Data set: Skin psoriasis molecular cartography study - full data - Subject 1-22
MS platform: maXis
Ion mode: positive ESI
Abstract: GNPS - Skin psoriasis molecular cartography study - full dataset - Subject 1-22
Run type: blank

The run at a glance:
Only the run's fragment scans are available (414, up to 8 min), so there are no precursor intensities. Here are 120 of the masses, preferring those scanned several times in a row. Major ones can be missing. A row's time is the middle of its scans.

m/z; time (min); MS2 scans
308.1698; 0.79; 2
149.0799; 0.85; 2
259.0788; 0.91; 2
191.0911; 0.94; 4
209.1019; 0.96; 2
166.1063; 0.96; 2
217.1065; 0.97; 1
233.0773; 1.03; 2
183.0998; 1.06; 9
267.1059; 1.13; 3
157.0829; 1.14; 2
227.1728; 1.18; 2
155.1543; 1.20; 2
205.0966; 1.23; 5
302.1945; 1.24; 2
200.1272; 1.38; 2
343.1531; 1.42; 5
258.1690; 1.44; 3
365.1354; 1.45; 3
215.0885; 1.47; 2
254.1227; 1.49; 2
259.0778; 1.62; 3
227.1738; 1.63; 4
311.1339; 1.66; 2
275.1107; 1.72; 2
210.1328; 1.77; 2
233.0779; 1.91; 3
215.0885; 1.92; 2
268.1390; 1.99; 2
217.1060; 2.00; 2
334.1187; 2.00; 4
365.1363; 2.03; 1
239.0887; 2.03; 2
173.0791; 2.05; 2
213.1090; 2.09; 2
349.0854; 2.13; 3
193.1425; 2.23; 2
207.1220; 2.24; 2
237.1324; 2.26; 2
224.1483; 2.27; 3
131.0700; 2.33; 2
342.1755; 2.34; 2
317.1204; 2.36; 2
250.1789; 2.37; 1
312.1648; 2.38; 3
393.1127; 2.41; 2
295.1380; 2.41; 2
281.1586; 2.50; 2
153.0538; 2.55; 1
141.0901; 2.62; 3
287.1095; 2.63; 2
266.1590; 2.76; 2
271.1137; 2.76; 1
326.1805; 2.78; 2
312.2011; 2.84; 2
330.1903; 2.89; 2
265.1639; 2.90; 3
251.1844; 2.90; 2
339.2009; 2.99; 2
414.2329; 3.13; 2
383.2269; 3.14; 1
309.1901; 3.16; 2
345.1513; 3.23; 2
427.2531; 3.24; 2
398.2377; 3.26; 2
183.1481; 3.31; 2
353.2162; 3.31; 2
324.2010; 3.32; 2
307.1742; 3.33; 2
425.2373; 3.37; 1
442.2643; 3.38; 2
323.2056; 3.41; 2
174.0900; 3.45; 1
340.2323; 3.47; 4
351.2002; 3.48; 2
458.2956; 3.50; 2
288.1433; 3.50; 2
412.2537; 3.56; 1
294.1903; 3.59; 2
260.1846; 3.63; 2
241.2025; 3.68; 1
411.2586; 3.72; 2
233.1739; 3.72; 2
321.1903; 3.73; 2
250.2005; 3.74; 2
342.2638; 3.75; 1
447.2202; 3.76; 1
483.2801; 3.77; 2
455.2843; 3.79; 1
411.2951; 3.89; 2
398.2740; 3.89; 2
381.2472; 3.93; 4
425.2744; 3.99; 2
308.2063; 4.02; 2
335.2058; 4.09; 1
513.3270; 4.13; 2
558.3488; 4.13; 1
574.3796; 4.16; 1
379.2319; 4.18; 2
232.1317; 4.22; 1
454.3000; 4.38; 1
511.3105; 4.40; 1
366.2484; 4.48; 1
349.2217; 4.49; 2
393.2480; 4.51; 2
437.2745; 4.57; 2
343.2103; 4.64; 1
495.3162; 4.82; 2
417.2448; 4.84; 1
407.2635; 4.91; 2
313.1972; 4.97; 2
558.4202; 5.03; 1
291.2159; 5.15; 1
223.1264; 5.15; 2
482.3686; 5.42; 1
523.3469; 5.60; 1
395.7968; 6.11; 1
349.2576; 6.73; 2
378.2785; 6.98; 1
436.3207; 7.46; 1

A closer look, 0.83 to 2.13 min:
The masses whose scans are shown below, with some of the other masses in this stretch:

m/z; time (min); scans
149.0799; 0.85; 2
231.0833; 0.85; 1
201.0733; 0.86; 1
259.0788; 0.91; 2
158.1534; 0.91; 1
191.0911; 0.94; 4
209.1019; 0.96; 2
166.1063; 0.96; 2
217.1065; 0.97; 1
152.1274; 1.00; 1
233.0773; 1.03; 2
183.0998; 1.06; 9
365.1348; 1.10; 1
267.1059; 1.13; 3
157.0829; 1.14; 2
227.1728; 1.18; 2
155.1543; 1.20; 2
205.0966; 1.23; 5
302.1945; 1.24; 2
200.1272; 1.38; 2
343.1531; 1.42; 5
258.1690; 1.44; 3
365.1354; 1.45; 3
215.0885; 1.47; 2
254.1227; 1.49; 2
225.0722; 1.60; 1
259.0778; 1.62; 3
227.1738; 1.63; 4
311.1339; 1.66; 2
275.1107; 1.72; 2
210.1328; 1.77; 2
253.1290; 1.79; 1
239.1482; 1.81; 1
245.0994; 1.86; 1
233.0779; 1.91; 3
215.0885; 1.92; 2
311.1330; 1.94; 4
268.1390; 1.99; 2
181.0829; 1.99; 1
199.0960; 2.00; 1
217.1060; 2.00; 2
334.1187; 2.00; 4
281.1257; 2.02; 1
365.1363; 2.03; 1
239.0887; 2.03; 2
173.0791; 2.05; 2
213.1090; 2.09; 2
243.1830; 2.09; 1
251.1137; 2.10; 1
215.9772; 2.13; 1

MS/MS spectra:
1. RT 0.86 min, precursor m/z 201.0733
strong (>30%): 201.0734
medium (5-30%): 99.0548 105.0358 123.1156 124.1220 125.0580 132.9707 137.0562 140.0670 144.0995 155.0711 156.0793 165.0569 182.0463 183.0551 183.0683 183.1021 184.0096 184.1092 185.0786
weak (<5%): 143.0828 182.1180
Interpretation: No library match. No confident formula. Mass differences fit CH2O2 + H2O to 137.0562. Low-mass fragments fit 99.0548 C4H7N2O+.

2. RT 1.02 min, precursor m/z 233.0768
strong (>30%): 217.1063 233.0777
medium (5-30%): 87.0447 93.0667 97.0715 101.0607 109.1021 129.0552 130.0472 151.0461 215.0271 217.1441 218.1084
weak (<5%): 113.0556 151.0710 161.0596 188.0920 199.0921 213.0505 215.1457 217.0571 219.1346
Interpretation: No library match. No confident formula. Low-mass fragments fit 129.0552 C6H9O3+, 101.0607 C5H9O2+, 87.0447 C4H7O2+.

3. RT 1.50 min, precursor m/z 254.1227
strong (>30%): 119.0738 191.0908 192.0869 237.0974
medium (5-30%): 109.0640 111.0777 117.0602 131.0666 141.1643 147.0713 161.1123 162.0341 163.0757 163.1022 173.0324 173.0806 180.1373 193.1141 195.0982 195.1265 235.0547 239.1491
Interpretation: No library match. Formula candidates: C9H20NO7+, score 0.53. The first would be C9H16O7 as [M+NH4]+. Mass differences fit NH3 to 237.0974.

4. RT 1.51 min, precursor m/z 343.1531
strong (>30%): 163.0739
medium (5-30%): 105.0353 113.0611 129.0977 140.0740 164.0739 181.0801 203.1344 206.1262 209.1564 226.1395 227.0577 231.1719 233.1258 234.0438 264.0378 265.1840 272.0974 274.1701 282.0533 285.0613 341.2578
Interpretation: Composition C20H23O5+; not identified further.

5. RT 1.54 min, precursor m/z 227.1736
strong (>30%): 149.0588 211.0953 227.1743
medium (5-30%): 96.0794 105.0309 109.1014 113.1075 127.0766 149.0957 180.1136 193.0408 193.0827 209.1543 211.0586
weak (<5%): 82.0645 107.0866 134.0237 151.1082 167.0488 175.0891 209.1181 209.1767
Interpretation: Tentative composition C12H23N2O2+. A better scan would help confirm this.

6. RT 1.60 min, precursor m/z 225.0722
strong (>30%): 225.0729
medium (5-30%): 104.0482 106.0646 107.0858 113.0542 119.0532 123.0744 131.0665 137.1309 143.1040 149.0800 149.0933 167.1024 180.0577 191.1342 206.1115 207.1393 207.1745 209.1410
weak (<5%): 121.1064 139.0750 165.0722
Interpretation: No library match. No confident formula. Low-mass fragments fit 106.0646 C7H8N+.

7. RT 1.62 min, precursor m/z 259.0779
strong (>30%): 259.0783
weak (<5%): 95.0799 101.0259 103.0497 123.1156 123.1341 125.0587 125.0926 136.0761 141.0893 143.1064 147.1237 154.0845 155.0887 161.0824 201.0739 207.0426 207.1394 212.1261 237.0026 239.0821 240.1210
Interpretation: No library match. No confident formula. Low-mass fragments fit 103.0497 C3H7N2O2+.

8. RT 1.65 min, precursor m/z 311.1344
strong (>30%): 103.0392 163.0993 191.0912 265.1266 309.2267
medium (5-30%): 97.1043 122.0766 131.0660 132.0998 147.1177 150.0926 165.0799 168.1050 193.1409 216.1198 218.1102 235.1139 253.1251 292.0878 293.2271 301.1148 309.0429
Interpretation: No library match. No confident formula. Low-mass fragments fit 147.1177 C11H15+, 103.0392 C4H7O3+.

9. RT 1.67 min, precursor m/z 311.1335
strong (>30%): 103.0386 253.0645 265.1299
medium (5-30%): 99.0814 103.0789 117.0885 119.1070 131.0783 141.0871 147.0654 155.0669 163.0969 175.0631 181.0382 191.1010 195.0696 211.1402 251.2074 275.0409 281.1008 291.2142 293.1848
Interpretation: Tentative composition C12H23O9+.

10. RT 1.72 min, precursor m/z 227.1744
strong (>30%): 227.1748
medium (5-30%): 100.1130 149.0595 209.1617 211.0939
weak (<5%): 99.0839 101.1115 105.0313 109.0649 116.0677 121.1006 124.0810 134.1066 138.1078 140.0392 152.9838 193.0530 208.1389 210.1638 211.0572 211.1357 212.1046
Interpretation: Tentative composition C12H23N2O2+. A better scan would help confirm this.

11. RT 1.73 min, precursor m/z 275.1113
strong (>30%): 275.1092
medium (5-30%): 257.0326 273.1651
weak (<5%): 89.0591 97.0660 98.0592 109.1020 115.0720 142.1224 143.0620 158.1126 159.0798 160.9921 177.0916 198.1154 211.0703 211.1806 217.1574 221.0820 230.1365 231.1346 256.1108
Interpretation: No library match. No confident formula. Low-mass fragments fit 109.1020 C8H13+, 89.0591 C4H9O2+.

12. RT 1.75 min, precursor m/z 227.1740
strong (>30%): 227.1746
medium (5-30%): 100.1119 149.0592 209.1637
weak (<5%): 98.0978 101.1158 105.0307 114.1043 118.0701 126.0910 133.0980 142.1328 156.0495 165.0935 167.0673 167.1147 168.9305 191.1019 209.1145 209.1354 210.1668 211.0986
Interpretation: Likely formula C12H22N2O2 ([M+H]+, ion C12H23N2O2+). A better scan would help confirm this.

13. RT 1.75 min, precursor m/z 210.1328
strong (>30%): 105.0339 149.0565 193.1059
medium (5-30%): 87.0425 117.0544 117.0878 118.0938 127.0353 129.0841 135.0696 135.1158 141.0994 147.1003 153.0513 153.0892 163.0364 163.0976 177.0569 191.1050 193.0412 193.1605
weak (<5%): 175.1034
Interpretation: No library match. No confident formula. Mass differences fit NH3 to 193.1059.

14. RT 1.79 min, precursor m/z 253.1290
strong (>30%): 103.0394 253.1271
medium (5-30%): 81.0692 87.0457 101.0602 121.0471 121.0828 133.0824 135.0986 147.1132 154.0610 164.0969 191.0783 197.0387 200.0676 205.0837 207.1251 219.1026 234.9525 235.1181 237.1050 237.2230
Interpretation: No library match. No confident formula. Mass differences fit H2O to 235.1181. Low-mass fragments fit 103.0394 C4H7O3+.

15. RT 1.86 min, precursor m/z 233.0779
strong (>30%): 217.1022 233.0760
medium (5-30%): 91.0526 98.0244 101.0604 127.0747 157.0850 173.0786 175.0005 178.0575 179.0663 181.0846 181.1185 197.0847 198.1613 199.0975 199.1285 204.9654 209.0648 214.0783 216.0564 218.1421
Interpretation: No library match. No confident formula. Low-mass fragments fit 101.0604 C5H9O2+, 98.0244 C4H4NO2+.

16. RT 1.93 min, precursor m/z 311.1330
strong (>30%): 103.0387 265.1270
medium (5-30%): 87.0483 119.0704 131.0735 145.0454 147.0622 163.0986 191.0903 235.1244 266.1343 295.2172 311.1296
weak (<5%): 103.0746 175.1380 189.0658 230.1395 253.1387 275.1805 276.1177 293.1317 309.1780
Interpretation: Tentative composition C12H23O9+.

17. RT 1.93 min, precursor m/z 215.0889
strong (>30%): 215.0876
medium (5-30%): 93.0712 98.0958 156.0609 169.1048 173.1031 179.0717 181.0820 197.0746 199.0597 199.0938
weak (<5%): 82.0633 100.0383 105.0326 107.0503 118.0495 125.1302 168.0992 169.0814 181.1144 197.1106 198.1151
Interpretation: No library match. No confident formula.

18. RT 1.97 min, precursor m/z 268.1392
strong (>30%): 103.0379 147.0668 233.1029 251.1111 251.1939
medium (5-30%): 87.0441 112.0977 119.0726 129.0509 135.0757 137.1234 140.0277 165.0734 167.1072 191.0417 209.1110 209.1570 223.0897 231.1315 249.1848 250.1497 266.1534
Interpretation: Composition C10H22NO7+; not identified further. A better scan would help confirm this.

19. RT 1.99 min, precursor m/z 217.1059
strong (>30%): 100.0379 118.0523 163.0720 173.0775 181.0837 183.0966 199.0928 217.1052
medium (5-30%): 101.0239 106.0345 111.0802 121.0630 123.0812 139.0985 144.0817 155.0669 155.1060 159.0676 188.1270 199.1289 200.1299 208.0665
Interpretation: Tentative composition C10H17O5+. A better scan would help confirm this.

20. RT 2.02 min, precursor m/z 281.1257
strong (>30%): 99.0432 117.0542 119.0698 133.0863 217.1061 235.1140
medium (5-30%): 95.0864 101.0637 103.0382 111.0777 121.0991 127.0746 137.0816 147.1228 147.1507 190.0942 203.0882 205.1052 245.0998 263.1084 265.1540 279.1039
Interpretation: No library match. No confident formula. Mass differences fit C6H12O6 to 101.0637. Low-mass fragments fit 133.0863 C6H13O3+, 119.0698 C5H11O3+, 117.0542 C5H9O3+, 103.0382 C4H7O3+, 95.0864 C7H11+.

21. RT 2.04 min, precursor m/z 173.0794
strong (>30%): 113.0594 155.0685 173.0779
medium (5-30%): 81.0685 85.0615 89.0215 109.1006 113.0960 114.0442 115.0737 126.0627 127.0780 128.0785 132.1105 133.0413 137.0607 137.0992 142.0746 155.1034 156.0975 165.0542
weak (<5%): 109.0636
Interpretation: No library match. No confident formula. Mass differences fit H2O to 155.0685, C2H4O2 to 113.0594, CH2O2 + H2O to 109.0636.

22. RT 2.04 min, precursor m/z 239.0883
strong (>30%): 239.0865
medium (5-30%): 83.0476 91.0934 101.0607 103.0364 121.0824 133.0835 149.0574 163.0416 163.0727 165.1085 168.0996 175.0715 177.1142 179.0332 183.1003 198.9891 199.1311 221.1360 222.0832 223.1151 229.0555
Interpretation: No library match. No confident formula. Mass differences fit CH2O2 + H2O to 175.0715. Low-mass fragments fit 101.0607 C5H9O2+.

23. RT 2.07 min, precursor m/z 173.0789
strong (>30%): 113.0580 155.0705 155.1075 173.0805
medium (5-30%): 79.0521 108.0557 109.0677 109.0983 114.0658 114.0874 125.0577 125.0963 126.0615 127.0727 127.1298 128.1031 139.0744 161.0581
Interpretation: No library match. No confident formula. Mass differences fit CH2O2 to 127.0727, C2H4O2 to 113.0580.

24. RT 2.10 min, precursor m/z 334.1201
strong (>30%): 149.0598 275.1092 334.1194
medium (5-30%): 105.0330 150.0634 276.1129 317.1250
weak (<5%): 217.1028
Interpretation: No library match. No confident formula.

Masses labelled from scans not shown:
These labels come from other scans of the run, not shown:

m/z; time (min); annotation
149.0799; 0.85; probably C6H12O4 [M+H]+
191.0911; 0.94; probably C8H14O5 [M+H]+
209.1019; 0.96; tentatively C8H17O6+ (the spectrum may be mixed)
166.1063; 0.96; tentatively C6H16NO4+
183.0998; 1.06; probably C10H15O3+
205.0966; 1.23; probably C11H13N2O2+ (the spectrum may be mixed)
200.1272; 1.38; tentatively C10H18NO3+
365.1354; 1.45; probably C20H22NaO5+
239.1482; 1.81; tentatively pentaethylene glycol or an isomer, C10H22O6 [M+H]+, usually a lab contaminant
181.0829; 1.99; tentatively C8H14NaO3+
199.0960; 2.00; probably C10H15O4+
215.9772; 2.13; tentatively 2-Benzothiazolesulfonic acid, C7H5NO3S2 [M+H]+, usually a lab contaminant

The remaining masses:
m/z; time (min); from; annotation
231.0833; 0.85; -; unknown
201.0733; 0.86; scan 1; unknown
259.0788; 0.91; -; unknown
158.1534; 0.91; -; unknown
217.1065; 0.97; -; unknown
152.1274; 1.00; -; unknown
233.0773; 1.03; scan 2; unknown
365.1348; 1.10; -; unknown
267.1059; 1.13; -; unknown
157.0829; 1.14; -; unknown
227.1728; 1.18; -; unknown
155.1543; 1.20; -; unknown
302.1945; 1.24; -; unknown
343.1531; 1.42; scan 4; probably C20H23O5+
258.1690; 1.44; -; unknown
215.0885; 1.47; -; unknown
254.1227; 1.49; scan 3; unknown
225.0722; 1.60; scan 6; unknown
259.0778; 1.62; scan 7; unknown
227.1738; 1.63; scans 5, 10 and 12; probably C12H22N2O2 [M+H]+
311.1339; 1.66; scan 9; tentatively C12H23O9+
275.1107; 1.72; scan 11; unknown
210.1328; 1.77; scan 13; unknown
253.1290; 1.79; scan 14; unknown
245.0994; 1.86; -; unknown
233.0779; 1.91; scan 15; unknown
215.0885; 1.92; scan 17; unknown
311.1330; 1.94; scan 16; tentatively C12H23O9+
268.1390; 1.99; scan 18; probably C10H22NO7+
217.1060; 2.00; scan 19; tentatively C10H17O5+
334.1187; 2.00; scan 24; unknown
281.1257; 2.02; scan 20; unknown
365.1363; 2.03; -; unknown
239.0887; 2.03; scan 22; unknown
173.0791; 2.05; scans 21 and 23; unknown
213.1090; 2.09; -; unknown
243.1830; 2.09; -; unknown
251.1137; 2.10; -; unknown